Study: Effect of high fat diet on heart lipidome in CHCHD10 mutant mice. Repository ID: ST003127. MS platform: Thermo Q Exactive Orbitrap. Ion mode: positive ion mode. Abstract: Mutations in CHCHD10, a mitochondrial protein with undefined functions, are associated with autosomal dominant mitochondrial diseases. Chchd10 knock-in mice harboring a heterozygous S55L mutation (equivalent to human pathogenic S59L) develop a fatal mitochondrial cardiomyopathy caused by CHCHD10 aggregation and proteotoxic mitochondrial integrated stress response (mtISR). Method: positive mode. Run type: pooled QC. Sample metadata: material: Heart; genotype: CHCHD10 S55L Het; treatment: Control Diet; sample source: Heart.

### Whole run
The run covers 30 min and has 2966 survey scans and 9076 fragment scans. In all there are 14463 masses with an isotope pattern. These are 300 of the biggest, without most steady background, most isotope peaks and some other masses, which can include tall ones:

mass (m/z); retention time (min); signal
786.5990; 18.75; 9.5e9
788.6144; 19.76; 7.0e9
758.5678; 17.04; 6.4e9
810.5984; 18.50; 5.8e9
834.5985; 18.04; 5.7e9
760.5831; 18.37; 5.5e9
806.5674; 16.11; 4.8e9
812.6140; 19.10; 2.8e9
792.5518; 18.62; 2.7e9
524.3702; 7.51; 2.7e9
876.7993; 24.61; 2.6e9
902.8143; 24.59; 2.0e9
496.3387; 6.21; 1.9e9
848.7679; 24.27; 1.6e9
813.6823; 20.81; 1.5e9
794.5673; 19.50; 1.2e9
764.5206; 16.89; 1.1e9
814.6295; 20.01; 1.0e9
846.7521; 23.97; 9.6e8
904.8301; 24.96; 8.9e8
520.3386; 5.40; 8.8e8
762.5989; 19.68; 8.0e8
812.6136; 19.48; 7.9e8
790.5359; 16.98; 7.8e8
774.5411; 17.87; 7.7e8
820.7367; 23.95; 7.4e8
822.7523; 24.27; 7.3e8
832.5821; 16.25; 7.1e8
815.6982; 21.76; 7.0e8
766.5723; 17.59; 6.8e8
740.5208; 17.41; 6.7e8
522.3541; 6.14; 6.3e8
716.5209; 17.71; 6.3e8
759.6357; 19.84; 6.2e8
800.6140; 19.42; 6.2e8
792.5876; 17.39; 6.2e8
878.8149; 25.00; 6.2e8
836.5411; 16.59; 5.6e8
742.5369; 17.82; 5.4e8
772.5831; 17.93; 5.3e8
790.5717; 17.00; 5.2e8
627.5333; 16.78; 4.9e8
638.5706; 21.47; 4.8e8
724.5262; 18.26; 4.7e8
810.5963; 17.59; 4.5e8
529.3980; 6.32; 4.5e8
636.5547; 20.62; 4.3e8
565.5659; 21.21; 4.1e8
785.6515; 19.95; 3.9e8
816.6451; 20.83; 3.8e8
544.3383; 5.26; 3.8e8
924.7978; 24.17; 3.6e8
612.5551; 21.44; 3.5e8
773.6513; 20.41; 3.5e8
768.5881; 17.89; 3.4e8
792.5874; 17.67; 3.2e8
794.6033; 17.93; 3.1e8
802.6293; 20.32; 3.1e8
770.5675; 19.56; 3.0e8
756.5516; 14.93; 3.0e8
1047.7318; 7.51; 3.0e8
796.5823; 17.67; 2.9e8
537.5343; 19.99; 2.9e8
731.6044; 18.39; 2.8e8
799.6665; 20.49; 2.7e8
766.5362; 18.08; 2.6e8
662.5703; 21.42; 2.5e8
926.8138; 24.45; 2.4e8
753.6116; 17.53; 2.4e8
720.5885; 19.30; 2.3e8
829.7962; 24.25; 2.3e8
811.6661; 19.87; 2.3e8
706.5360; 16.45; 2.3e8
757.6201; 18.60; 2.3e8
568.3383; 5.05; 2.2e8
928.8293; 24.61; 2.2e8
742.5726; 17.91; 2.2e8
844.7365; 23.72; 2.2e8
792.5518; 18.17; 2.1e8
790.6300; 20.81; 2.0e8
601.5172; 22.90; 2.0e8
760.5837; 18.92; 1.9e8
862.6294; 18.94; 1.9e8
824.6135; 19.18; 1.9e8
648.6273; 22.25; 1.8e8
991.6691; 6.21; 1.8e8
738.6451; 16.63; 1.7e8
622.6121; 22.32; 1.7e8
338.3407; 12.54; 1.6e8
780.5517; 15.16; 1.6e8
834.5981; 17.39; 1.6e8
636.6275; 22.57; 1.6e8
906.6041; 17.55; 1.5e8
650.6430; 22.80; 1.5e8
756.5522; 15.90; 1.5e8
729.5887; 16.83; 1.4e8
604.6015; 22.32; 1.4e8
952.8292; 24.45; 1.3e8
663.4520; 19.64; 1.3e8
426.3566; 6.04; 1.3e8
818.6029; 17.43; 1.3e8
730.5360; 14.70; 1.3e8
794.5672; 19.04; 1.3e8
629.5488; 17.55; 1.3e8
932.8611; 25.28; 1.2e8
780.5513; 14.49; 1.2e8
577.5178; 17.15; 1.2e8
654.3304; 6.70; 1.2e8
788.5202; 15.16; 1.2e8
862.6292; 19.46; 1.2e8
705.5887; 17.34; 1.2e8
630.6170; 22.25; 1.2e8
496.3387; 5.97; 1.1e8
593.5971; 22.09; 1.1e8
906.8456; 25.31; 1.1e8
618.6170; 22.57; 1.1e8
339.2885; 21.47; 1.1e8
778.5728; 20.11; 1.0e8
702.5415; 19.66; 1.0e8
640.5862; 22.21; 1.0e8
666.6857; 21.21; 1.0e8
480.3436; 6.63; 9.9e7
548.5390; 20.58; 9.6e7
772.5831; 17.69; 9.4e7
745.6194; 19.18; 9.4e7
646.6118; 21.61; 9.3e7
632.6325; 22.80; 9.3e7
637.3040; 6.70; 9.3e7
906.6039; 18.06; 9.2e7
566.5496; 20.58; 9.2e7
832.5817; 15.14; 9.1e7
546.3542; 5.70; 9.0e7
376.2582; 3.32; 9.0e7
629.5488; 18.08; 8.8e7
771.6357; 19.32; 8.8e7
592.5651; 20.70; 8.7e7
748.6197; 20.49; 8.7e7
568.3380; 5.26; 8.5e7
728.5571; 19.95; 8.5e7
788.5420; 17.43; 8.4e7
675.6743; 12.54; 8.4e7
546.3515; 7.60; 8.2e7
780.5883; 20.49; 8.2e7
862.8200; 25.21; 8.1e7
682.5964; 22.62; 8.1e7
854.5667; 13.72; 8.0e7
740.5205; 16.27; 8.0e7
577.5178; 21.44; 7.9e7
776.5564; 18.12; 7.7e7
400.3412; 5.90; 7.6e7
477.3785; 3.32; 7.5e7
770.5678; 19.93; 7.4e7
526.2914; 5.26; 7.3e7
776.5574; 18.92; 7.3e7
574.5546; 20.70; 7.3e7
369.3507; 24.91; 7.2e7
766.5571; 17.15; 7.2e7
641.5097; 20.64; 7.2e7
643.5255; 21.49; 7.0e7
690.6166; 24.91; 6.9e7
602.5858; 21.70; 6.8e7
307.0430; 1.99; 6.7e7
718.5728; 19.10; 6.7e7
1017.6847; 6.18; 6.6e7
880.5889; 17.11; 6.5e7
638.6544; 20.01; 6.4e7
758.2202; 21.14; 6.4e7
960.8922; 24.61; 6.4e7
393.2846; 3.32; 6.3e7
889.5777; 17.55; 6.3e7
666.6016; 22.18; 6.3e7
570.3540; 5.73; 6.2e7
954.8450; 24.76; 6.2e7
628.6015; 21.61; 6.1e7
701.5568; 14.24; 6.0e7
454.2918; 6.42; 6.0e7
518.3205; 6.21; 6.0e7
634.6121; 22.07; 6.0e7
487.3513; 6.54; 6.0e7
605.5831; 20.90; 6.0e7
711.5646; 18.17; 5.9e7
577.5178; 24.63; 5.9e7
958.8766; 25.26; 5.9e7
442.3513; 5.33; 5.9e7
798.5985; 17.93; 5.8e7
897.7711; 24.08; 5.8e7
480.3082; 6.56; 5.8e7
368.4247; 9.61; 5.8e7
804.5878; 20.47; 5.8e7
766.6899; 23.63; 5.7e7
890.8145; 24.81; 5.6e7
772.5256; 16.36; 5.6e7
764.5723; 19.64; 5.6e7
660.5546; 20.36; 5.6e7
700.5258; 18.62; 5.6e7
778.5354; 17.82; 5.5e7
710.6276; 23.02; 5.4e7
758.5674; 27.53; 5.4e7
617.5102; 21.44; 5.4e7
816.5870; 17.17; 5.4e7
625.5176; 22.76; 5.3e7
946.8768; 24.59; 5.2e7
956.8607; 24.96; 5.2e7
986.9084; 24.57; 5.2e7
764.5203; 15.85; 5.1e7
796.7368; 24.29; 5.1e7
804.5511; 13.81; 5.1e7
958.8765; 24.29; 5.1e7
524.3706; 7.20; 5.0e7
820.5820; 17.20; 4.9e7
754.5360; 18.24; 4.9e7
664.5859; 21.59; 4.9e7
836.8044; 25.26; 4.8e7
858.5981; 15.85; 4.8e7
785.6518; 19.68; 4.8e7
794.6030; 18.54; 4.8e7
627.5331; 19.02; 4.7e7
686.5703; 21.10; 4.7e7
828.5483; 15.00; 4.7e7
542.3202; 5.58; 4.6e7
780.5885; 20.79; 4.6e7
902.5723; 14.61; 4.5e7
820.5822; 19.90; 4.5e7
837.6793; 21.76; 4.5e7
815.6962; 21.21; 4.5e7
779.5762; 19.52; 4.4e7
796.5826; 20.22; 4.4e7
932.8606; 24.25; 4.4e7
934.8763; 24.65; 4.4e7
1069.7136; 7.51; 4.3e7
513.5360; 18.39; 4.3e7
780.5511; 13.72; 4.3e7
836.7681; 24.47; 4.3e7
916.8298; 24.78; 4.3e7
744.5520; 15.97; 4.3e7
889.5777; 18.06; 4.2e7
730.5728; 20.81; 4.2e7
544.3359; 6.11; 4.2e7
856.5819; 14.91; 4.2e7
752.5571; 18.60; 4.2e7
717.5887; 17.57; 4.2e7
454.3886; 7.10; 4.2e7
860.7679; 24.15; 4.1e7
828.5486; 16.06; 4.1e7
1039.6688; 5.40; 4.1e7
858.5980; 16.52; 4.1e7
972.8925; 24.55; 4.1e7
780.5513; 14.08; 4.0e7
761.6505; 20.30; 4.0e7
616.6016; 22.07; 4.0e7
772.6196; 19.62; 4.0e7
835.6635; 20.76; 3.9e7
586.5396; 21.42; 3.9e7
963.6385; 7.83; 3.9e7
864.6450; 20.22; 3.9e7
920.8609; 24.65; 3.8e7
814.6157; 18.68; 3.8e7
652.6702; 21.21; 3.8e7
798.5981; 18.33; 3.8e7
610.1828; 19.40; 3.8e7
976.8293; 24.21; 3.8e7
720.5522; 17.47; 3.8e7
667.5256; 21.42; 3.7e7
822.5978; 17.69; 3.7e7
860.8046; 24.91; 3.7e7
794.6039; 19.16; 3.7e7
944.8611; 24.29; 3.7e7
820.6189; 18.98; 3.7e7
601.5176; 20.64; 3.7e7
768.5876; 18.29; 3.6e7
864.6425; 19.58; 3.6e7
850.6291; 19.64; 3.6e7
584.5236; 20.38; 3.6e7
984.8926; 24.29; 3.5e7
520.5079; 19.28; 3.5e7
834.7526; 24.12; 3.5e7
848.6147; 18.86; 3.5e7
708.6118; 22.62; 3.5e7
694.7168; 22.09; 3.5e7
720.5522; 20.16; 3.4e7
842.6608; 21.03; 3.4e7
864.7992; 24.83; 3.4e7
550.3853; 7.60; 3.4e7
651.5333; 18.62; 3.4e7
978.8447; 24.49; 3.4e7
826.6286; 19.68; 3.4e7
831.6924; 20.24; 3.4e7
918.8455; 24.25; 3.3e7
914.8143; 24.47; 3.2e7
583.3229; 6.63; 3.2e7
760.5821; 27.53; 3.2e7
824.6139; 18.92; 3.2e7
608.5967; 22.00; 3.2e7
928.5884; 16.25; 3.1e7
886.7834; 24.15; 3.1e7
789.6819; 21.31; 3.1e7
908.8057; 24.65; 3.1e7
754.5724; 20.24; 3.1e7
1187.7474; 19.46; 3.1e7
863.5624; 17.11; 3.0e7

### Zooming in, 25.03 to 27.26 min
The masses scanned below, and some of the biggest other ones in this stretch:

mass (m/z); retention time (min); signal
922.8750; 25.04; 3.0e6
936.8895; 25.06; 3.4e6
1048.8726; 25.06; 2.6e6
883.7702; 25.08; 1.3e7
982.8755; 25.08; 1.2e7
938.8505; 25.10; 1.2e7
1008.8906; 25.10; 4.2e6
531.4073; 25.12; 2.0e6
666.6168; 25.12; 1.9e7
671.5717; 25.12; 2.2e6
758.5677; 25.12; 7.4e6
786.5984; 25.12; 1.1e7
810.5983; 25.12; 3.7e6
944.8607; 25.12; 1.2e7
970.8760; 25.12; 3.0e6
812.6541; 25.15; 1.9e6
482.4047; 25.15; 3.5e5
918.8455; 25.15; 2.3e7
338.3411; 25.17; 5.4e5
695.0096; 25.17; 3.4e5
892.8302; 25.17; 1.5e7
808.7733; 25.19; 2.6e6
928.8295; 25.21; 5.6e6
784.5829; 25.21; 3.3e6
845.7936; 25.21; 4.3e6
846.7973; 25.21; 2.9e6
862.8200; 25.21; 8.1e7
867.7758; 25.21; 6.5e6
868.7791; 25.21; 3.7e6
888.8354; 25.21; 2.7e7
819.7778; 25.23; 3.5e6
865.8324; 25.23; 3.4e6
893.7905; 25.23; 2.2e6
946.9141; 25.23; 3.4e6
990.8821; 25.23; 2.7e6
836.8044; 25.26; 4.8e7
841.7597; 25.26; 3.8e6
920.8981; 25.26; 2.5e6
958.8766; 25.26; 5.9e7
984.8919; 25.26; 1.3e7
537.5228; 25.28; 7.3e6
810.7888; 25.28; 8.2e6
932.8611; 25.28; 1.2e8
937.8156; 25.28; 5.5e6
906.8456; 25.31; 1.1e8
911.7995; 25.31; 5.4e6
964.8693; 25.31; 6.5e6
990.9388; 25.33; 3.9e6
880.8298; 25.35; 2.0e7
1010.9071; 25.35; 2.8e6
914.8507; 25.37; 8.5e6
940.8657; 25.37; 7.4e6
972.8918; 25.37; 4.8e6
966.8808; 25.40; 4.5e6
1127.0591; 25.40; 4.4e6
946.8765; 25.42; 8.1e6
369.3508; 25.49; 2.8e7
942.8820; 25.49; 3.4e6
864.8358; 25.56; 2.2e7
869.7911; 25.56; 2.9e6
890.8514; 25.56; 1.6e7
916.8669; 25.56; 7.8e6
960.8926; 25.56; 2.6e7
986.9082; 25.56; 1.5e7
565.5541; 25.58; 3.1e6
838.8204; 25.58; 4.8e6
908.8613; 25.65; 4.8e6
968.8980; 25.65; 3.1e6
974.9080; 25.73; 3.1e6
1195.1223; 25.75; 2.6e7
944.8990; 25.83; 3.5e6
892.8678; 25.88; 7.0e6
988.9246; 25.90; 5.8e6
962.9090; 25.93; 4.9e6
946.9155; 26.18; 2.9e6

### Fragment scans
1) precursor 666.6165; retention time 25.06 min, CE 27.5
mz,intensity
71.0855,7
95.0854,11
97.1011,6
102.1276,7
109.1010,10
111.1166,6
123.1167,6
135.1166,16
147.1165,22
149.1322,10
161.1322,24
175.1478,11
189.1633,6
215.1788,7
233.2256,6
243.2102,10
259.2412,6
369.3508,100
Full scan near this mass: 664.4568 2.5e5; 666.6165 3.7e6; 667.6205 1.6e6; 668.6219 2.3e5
Lipid: CE 18:2 (C45H76O2, [M+NH4]+).
Assigned peaks:
71.0855 C5H11+
95.0854 C7H11+
97.1011 C7H13+
102.1276 C6H16N+
109.1010 C8H13+
111.1166 C8H15+
123.1167 C9H15+
135.1166 C10H15+
147.1165 C11H15+
149.1322 C11H17+
161.1322 C12H17+
175.1478 C13H19+
189.1633 C14H21+
215.1788 C16H23+
233.2256 C17H29+
243.2102 C18H27+
259.2412 C19H31+
369.3508 C27H45+

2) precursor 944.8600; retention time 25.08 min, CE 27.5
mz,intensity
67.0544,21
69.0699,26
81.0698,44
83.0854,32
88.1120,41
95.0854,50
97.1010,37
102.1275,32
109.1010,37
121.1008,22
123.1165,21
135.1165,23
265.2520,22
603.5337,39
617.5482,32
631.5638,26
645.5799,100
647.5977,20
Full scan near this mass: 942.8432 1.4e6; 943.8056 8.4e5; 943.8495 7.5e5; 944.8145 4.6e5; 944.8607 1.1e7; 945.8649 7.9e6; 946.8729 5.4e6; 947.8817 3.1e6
Tentative composition C60H114NO6+. Confidence 0.80.
Assigned peaks:
67.0544 C5H7+
69.0699 C5H9+
81.0698 C6H9+
83.0854 C6H11+
95.0854 C7H11+
97.1010 C7H13+
109.1010 C8H13+
121.1008 C9H13+
123.1165 C9H15+
135.1165 C10H15+
265.2520 C18H33O+
603.5337 C39H71O4+
617.5482 C40H73O4+
631.5638 C41H75O4+
645.5799 C42H77O4+
647.5977 C42H79O4+

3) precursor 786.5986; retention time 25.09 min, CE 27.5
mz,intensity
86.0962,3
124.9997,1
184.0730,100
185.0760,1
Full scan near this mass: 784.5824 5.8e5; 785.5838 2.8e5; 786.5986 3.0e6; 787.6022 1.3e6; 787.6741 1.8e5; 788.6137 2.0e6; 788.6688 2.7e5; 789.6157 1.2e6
The ion is C44H85NO8P+. Confidence 1.00. Likely class: Glycerophospholipids.

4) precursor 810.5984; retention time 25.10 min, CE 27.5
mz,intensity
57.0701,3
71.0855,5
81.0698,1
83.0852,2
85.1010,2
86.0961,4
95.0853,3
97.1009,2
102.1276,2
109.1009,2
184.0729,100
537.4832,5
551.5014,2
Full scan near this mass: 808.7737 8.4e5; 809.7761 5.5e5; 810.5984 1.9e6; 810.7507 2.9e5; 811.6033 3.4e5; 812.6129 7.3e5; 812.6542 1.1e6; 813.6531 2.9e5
C46H85NO8P+; most likely C46H84NO8P as [M+H]+. No structure assigned. Confidence 0.96. Likely class: Glycerophospholipids.
Assigned peaks:
71.0855 C5H11+

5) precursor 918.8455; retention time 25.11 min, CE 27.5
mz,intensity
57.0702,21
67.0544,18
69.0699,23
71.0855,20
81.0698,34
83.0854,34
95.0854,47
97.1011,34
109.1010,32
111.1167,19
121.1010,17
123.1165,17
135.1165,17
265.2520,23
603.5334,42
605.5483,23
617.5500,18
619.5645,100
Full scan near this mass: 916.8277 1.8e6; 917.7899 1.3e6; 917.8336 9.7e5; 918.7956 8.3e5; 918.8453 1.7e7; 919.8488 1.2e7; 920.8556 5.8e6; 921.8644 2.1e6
The ion is C58H112NO6+. Confidence 0.99. Likely class: Glycerolipids.
Assigned peaks:
57.0702 C4H9+
67.0544 C5H7+
69.0699 C5H9+
71.0855 C5H11+
81.0698 C6H9+
83.0854 C6H11+
95.0854 C7H11+
97.1011 C7H13+
109.1010 C8H13+
111.1167 C8H15+
121.1010 C9H13+
123.1165 C9H15+
135.1165 C10H15+
265.2520 C18H33O+
603.5334 C39H71O4+
605.5483 C39H73O4+
617.5500 C40H73O4+
619.5645 C40H75O4+

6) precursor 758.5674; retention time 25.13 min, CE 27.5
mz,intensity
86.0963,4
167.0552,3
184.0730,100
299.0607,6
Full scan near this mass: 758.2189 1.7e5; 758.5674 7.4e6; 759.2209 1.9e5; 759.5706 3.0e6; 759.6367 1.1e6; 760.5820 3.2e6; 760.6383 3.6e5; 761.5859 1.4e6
Probably PC 34:2, C42H80NO8P, as [M+H]+. Confidence 0.90.

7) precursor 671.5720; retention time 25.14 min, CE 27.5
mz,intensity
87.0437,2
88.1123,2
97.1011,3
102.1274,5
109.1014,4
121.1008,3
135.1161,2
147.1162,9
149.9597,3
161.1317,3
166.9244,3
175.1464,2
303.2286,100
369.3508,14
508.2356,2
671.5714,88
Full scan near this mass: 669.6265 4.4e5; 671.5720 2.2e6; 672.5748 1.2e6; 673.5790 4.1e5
Comes out with scan 1, and together they fit one molecule, C45H76O2, as [M+NH4]+ there and [M+Na]+ here. A weak lead: CE 18:2, C45H76O2, [M+Na]+. Confidence 0.57.
Assigned peaks:
147.1162 C11H15+
303.2286 C18H32NaO2+
369.3508 C27H45+
671.5714 C45H76NaO2+ precursor

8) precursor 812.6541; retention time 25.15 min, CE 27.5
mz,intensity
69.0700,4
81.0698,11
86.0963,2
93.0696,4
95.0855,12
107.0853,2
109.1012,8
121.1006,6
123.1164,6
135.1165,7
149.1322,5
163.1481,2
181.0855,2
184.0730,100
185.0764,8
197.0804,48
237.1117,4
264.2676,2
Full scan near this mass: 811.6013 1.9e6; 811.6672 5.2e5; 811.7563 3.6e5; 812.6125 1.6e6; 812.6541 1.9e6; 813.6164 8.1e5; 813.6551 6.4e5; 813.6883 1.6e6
Precursor ion composition C47H91NO7P+; no structure assigned.
Assigned peaks:
69.0700 C5H9+
81.0698 C6H9+
95.0855 C7H11+
109.1012 C8H13+
121.1006 C9H13+
123.1164 C9H15+
135.1165 C10H15+
149.1322 C11H17+
197.0804 C10H13O4+

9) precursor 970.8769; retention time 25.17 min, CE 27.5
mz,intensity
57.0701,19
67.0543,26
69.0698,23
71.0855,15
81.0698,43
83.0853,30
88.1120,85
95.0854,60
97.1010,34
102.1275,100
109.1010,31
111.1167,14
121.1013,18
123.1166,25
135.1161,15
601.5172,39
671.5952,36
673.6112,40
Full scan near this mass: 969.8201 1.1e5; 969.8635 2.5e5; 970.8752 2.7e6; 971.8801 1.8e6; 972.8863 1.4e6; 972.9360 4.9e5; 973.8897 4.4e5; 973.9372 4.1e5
The ion is C62H116NO6+. Confidence 0.98. Likely class: Glycerolipids.
Assigned peaks:
57.0701 C4H9+
67.0543 C5H7+
69.0698 C5H9+
71.0855 C5H11+
81.0698 C6H9+
83.0853 C6H11+
95.0854 C7H11+
97.1010 C7H13+
109.1010 C8H13+
111.1167 C8H15+
121.1013 C9H13+
123.1166 C9H15+
135.1161 C10H15+
601.5172 C39H69O4+
671.5952 C44H79O4+
673.6112 C44H81O4+

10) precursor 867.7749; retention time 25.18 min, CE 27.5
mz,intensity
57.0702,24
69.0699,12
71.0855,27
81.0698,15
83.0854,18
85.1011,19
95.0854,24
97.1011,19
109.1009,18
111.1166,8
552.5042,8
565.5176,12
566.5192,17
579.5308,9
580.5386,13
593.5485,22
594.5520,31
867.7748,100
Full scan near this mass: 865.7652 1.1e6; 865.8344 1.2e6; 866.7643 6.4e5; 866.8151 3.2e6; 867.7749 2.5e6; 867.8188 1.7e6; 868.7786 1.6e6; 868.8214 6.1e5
Tentative composition C55H104NaO5+. Confidence 0.88. Likely class: Glycerolipids. This ion alone may not settle the call.
Assigned peaks:
57.0702 C4H9+
69.0699 C5H9+
71.0855 C5H11+
81.0698 C6H9+
83.0854 C6H11+
85.1011 C6H13+
95.0854 C7H11+
97.1011 C7H13+
109.1009 C8H13+
111.1166 C8H15+
579.5308 C35H72NaO4+
867.7748 C55H104NaO5+ precursor

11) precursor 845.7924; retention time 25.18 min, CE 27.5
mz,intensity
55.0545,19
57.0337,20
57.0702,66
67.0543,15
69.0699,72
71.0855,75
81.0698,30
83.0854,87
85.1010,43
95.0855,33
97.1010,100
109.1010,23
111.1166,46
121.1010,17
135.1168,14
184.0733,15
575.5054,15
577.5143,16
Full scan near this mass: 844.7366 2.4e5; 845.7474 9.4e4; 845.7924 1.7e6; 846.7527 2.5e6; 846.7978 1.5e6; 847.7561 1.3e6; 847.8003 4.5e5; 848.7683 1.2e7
Elutes with scan 10, and the two masses fit one molecule, C55H104O5, as [M+Na]+ there and [M+H]+ here. So this ion is probably C55H105O5+.
Assigned peaks:
55.0545 C4H7+
57.0337 C3H5O+
57.0702 C4H9+
67.0543 C5H7+
69.0699 C5H9+
71.0855 C5H11+
81.0698 C6H9+
83.0854 C6H11+
85.1010 C6H13+
95.0855 C7H11+
97.1010 C7H13+
109.1010 C8H13+
111.1166 C8H15+
121.1010 C9H13+
135.1168 C10H15+

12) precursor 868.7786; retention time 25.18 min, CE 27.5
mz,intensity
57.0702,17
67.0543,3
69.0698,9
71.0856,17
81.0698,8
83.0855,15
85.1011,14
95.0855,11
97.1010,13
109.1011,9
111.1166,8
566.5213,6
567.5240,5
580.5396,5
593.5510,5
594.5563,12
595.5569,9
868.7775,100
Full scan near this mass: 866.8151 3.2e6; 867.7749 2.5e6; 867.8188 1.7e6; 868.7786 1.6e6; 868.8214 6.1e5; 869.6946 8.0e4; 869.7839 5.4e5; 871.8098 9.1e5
By mass alone: 111.1166 C8H15+, 109.1011 C8H13+, 97.1010 C7H13+, 95.0855 C7H11+, 85.1011 C6H13+, 83.0855 C6H11+, 81.0698 C6H9+, 71.0856 C5H11+, 69.0698 C5H9+, 67.0543 C5H7+, 57.0702 C4H9+.

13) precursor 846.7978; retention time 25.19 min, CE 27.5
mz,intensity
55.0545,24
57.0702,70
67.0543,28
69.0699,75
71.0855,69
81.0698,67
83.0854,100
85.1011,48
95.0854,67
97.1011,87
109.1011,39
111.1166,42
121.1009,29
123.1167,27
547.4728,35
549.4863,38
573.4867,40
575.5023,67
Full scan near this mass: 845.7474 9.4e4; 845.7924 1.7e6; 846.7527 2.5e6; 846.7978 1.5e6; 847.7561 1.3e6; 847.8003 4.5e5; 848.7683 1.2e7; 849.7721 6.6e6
Tentative composition C55H105O5+. The spectrum may be mixed.

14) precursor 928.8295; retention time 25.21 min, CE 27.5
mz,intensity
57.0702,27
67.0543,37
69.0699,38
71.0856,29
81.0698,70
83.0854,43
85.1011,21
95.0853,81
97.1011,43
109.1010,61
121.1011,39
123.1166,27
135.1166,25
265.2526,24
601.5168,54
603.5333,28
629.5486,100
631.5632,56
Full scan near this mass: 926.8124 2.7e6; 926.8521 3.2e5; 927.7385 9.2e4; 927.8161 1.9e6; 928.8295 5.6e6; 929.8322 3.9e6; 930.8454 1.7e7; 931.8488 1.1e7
triacylglycerol; TG 56:4; C59H106O6; [M+NH4]+.
Assigned peaks:
57.0702 C4H9+
67.0543 C5H7+
69.0699 C5H9+
71.0856 C5H11+
81.0698 C6H9+
83.0854 C6H11+
85.1011 C6H13+
95.0853 C7H11+
97.1011 C7H13+
109.1010 C8H13+
121.1011 C9H13+
123.1166 C9H15+
135.1166 C10H15+
265.2526 C18H33O+
601.5168 C39H69O4+
603.5333 C39H71O4+
629.5486 C41H73O4+
631.5632 C41H75O4+

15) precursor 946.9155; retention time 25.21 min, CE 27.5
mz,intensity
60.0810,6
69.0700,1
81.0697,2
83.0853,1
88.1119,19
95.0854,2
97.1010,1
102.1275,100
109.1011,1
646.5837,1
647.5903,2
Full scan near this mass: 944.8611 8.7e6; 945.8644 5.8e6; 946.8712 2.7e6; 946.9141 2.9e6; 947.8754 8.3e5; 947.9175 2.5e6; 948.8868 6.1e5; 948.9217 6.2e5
By mass alone: 102.1275 C6H16N+, 88.1119 C5H14N+, 60.0810 C3H10N+.

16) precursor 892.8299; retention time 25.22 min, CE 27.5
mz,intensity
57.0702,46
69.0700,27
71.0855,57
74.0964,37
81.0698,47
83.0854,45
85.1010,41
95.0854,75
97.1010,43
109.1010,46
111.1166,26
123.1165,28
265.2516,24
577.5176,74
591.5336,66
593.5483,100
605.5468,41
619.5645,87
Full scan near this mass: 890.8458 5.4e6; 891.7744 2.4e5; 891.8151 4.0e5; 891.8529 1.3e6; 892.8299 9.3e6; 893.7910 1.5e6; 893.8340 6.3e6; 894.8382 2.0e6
The ion is C56H110NO6+. Confidence 0.99. Likely class: Glycerolipids.
Assigned peaks:
57.0702 C4H9+
69.0700 C5H9+
71.0855 C5H11+
81.0698 C6H9+
83.0854 C6H11+
85.1010 C6H13+
95.0854 C7H11+
97.1010 C7H13+
109.1010 C8H13+
111.1166 C8H15+
123.1165 C9H15+
265.2516 C18H33O+
577.5176 C37H69O4+
591.5336 C38H71O4+
593.5483 C38H73O4+
619.5645 C40H75O4+

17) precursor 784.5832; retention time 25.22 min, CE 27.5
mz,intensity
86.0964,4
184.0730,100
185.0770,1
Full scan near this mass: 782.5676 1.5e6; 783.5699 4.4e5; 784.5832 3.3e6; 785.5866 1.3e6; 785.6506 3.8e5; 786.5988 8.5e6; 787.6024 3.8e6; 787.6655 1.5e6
C44H83NO8P+; most likely C44H82NO8P as [M+H]+. No structure assigned. Confidence 0.92. Likely class: Glycerophospholipids.

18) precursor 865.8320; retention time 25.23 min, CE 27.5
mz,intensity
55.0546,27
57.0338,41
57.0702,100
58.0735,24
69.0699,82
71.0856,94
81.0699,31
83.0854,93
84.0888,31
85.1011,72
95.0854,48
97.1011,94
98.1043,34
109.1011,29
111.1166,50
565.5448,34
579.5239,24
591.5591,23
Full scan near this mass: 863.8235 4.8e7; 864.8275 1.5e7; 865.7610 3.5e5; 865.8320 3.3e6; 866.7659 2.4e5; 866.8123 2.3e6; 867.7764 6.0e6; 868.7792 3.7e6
By mass alone: 111.1166 C8H15+, 109.1011 C8H13+, 97.1011 C7H13+, 95.0854 C7H11+, 85.1011 C6H13+, 83.0854 C6H11+, 81.0699 C6H9+, 71.0856 C5H11+, 69.0699 C5H9+, 57.0702 C4H9+, 57.0338 C3H5O+, 55.0546 C4H7+.

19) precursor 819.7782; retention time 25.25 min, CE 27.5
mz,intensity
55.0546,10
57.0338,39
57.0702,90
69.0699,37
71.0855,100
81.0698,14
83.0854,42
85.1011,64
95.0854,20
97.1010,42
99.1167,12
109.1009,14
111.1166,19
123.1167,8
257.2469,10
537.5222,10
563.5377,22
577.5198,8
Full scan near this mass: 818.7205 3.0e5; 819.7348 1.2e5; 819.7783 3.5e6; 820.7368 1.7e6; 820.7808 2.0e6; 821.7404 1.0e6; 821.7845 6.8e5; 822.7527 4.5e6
C53H103O5+; most likely C53H102O5 as [M+H]+. No structure assigned. Confidence 0.80.
Assigned peaks:
55.0546 C4H7+
57.0338 C3H5O+
57.0702 C4H9+
69.0699 C5H9+
71.0855 C5H11+
81.0698 C6H9+
83.0854 C6H11+
85.1011 C6H13+
95.0854 C7H11+
97.1010 C7H13+
99.1167 C7H15+
109.1009 C8H13+
111.1166 C8H15+
123.1167 C9H15+
257.2469 C16H33O2+
537.5222 C35H69O3+
563.5377 C37H71O3+
577.5198 C37H69O4+

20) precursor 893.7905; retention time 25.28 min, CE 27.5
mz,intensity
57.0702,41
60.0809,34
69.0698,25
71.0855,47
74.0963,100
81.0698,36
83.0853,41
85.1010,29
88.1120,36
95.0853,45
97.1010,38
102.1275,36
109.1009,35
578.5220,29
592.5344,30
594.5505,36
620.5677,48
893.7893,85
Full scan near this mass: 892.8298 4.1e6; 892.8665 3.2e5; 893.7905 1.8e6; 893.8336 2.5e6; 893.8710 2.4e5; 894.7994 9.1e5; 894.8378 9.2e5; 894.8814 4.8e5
The ion is C57H106NaO5+. This ion alone may not settle the call. Confidence 0.91. The spectrum may be mixed.
Assigned peaks:
57.0702 C4H9+
69.0698 C5H9+
71.0855 C5H11+
81.0698 C6H9+
83.0853 C6H11+
85.1010 C6H13+
95.0853 C7H11+
97.1010 C7H13+
109.1009 C8H13+
893.7893 C57H106NaO5+ precursor

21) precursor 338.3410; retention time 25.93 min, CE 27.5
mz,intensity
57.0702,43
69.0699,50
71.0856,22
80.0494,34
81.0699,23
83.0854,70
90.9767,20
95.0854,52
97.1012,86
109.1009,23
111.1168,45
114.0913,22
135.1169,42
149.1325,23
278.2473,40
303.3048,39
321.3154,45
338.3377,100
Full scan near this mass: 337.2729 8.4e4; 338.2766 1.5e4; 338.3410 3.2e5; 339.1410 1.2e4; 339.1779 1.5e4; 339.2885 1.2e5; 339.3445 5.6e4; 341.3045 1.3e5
Level 3: C22H43NO | [M+H]+ | FA 22:1 amide or isomer. Double-bond position and branching are not determined. Compound class: fatty acid amide.
Assigned peaks:
57.0702 C4H9+
69.0699 C5H9+
71.0856 C5H11+
81.0699 C6H9+
83.0854 C6H11+
95.0854 C7H11+
97.1012 C7H13+
109.1009 C8H13+
111.1168 C8H15+
114.0913 C6H12NO+
135.1169 C10H15+
149.1325 C11H17+
303.3048 C22H39+ (H2O + NH3 lost)
321.3154 C22H41O+ (NH3 lost)
338.3377 C22H44NO+ precursor

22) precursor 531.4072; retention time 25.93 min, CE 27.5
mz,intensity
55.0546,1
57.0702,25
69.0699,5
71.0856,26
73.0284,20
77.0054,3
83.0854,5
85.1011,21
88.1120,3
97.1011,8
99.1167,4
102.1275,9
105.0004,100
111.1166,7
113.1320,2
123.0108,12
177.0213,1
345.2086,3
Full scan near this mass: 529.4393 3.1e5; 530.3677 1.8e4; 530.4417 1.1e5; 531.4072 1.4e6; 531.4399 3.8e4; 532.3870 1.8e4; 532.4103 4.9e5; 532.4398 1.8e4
[M+H]+ of C30H58O5S; probably CCCCCCCCCCCCOC(=O)CCSCCC(=O)OCCCCCCC(O)CCCCC or a near isomer. Confidence 0.86. Likely class: Carboxylic acids and derivatives.
Assigned peaks:
57.0702 C4H9+
69.0699 C5H9+
71.0856 C5H11+
73.0284 C3H5O2+
83.0854 C6H11+
85.1011 C6H13+
97.1011 C7H13+
99.1167 C7H15+
105.0004 C3H5O2S+
111.1166 C8H15+
123.0108 C3H7O3S+

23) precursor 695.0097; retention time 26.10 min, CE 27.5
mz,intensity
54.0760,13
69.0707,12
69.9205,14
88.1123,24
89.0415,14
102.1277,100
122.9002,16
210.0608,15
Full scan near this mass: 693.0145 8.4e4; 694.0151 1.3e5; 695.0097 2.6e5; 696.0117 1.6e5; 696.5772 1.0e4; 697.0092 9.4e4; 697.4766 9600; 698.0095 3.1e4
By mass alone: 102.1277 C6H16N+, 88.1123 C5H14N+.

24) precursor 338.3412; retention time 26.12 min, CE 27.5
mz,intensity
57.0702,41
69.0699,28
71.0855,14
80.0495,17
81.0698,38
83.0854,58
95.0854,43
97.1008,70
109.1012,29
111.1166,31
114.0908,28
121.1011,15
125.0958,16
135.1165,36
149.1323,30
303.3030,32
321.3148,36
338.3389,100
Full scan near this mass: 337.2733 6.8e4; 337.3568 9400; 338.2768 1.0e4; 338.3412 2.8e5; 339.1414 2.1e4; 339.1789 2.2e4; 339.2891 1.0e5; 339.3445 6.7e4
Lipid FA 22:1 amide (C22H43NO, [M+H]+), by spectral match. Class: fatty acid amide.
Assigned peaks:
57.0702 C4H9+
69.0699 C5H9+
71.0855 C5H11+
81.0698 C6H9+
83.0854 C6H11+
95.0854 C7H11+
97.1008 C7H13+
109.1012 C8H13+
111.1166 C8H15+
114.0908 C6H12NO+
121.1011 C9H13+
125.0958 C8H13O+
135.1165 C10H15+
149.1323 C11H17+
321.3148 C22H41O+ (NH3 lost)
338.3389 C22H44NO+ precursor

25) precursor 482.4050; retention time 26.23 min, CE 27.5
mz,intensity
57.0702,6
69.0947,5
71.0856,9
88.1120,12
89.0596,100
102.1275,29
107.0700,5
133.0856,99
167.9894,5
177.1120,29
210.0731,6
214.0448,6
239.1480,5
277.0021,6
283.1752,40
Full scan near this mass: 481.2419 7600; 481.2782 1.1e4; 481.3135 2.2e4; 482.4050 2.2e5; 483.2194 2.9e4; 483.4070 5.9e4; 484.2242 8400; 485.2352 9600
The ion is C25H56NO7+. Confidence 0.98. Likely class: Organooxygen compounds.
Assigned peaks:
57.0702 C4H9+
71.0856 C5H11+
107.0700 C4H11O3+
239.1480 C10H23O6+
283.1752 C12H27O7+

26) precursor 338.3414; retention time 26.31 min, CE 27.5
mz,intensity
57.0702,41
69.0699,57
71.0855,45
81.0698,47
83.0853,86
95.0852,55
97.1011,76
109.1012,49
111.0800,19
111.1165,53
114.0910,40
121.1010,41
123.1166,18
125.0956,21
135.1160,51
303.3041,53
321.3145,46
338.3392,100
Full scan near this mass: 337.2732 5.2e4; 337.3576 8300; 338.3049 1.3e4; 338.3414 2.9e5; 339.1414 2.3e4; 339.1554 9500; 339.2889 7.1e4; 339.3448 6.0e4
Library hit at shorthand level: FA 22:1 amide | C22H43NO | [M+H]+. Belongs to fatty acid amide.
Assigned peaks:
57.0702 C4H9+
69.0699 C5H9+
71.0855 C5H11+
81.0698 C6H9+
83.0853 C6H11+
95.0852 C7H11+
97.1011 C7H13+
109.1012 C8H13+
111.0800 C7H11O+
111.1165 C8H15+
114.0910 C6H12NO+
121.1010 C9H13+
123.1166 C9H15+
125.0956 C8H13O+
135.1160 C10H15+
303.3041 C22H39+ (H2O + NH3 lost)
321.3145 C22H41O+ (NH3 lost)
338.3392 C22H44NO+ precursor

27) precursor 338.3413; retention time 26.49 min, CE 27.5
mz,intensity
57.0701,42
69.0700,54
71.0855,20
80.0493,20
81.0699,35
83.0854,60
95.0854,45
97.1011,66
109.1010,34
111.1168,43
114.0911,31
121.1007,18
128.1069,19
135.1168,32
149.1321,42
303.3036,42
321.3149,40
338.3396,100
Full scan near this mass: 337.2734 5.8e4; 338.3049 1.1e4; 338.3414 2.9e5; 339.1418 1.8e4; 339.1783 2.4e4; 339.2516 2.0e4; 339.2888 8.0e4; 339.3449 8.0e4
Tentative: FA 22:1 amide (C22H43NO, [M+H]+).
Assigned peaks:
57.0701 C4H9+
69.0700 C5H9+
71.0855 C5H11+
81.0699 C6H9+
83.0854 C6H11+
95.0854 C7H11+
97.1011 C7H13+
109.1010 C8H13+
111.1168 C8H15+
114.0911 C6H12NO+
121.1007 C9H13+
135.1168 C10H15+
149.1321 C11H17+
303.3036 C22H39+ (H2O + NH3 lost)
321.3149 C22H41O+ (NH3 lost)
338.3396 C22H44NO+ precursor

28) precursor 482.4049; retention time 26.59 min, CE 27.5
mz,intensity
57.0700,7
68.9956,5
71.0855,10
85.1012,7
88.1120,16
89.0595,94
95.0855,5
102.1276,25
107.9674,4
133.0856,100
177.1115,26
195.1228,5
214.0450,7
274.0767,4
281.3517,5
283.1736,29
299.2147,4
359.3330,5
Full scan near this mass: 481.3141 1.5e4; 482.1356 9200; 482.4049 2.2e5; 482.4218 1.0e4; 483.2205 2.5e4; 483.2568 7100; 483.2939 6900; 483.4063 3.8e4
The ion is C25H56NO7+. Confidence 0.98. Likely class: Organooxygen compounds.
Assigned peaks:
57.0700 C4H9+
71.0855 C5H11+
85.1012 C6H13+
95.0855 C7H11+
195.1228 C8H19O5+
283.1736 C12H27O7+

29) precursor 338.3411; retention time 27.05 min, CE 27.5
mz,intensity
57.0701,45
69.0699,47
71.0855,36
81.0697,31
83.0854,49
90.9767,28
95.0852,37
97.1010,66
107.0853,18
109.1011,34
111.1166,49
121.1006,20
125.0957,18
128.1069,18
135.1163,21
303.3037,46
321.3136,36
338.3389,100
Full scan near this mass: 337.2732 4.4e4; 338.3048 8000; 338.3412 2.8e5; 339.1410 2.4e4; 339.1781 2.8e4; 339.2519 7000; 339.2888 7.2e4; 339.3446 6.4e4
FA 22:1 amide, C22H43NO, [M+H]+ (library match).
Assigned peaks:
57.0701 C4H9+
69.0699 C5H9+
71.0855 C5H11+
81.0697 C6H9+
83.0854 C6H11+
95.0852 C7H11+
97.1010 C7H13+
107.0853 C8H11+
109.1011 C8H13+
111.1166 C8H15+
121.1006 C9H13+
125.0957 C8H13O+
128.1069 C7H14NO+
135.1163 C10H15+
303.3037 C22H39+ (H2O + NH3 lost)
321.3136 C22H41O+ (NH3 lost)
338.3389 C22H44NO+ precursor

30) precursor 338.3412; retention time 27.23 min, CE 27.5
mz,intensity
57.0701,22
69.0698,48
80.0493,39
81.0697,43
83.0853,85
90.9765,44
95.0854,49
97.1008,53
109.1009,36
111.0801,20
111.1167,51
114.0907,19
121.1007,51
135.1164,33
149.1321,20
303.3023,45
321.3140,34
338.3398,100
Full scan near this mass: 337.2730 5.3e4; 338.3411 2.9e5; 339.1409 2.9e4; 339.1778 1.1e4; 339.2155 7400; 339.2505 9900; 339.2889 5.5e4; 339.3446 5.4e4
C22H44NO+; most likely C22H43NO as [M+H]+. No structure assigned. Confidence 0.91. Likely class: Fatty Acyls.
Assigned peaks:
57.0701 C4H9+
69.0698 C5H9+
80.0493 C5H6N+
81.0697 C6H9+
83.0853 C6H11+
95.0854 C7H11+
97.1008 C7H13+
109.1009 C8H13+
111.0801 C7H11O+
111.1167 C8H15+
114.0907 C6H12NO+
121.1007 C9H13+
135.1164 C10H15+
149.1321 C11H17+
321.3140 C22H41O+ (NH3 lost)
338.3398 C22H44NO+ precursor

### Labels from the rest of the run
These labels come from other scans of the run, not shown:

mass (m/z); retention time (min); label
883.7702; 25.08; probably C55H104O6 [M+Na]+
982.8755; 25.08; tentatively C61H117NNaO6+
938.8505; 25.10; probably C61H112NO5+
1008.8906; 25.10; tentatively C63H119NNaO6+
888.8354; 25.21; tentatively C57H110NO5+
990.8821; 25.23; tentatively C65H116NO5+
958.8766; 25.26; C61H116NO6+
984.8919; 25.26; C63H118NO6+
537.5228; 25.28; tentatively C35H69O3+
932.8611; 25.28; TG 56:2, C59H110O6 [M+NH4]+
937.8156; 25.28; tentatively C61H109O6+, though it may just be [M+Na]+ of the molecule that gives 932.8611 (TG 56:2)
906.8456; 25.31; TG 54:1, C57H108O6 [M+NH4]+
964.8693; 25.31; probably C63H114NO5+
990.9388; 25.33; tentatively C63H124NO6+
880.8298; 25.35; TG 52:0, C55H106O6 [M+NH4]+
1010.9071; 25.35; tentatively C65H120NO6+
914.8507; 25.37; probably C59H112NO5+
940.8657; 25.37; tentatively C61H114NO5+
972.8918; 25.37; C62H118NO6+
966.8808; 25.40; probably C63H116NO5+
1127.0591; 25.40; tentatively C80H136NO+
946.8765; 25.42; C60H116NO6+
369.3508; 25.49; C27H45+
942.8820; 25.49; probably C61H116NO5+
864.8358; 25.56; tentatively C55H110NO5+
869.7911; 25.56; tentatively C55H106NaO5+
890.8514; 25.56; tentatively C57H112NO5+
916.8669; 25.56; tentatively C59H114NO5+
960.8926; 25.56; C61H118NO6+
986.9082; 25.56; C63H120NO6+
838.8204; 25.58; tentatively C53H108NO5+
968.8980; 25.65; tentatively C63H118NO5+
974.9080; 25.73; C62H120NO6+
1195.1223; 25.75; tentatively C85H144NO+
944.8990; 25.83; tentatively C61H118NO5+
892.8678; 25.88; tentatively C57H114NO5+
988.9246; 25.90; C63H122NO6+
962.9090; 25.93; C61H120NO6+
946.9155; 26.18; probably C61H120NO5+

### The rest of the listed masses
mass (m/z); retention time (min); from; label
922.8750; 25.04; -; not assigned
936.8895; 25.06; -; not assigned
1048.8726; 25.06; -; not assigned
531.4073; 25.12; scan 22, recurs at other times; likely CCCCCCCCCCCCOC(=O)CCSCCC(=O)OCCCCCCC(O)CCCCC or an isomer, C30H58O5S [M+H]+, usually a lab contaminant (perhaps background, or a peak's tail)
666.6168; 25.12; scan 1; CE 18:2, C45H76O2 [M+NH4]+
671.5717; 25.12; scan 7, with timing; probably [M+Na]+ of the molecule that gives 666.6168 (CE 18:2)
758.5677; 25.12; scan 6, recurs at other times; likely PC 34:2, C42H80NO8P [M+H]+ (perhaps background, or a peak's tail)
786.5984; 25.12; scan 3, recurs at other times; C44H85NO8P+ (perhaps background, or a peak's tail)
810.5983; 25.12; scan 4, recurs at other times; probably C46H84NO8P [M+H]+ (perhaps background, or a peak's tail)
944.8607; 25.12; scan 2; tentatively C60H114NO6+
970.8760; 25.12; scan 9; C62H116NO6+
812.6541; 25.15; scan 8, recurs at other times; C47H91NO7P+ (perhaps background, or a peak's tail)
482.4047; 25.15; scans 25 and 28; C25H56NO7+
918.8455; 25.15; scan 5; C58H112NO6+
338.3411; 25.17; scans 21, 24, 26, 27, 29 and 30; putatively FA 22:1 amide, C22H43NO [M+H]+, usually a lab contaminant
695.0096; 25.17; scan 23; not assigned
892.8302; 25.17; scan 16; C56H110NO6+
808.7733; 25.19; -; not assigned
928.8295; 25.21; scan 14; TG 56:4, C59H106O6 [M+NH4]+
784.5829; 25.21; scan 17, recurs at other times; probably C44H82NO8P [M+H]+ (perhaps background, or a peak's tail)
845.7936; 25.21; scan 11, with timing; probably [M+H]+ of the molecule that gives 867.7758 (tentatively C55H104O5)
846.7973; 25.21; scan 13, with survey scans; probably an isotope peak of 845.7936
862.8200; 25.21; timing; probably [M+NH4]+ of the molecule that gives 867.7758 (tentatively C55H104O5)
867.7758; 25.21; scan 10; tentatively C55H104NaO5+, which with 845.7936 and 862.8200 fits [M+Na]+ of C55H104O5
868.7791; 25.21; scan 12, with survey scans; probably an isotope peak of 867.7758
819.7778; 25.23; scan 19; probably C53H102O5 [M+H]+
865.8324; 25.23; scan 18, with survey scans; probably an isotope peak of 862.8200
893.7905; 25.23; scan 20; probably C57H106NaO5+ (the spectrum may be mixed)
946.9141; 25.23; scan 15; not assigned
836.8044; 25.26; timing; probably [M+NH4]+ of the molecule that gives 819.7778 (C53H102O5)
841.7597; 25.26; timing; probably [M+Na]+ of the molecule that gives 819.7778 (C53H102O5)
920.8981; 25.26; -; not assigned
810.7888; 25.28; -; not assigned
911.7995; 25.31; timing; probably [M+Na]+ of the molecule that gives 906.8456 (TG 54:1)
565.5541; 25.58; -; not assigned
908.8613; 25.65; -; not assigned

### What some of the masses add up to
- At 25.12 min, 2 masses probably come from one molecule, CE 18:2 (C45H76O2): 666.6168 [M+NH4]+ and 671.5717 [M+Na]+.
- At 25.21 min, 3 masses probably come from one molecule, C55H104O5: 867.7758 [M+Na]+, 845.7936 [M+H]+ and 862.8200 [M+NH4]+.
- At 25.23 min, 3 masses probably come from one molecule, C53H102O5: 819.7778 [M+H]+, 841.7597 [M+Na]+ and 836.8044 [M+NH4]+.
- At 25.31 min, 2 masses probably come from one molecule, TG 54:1 (C57H108O6): 906.8456 [M+NH4]+ and 911.7995 [M+Na]+.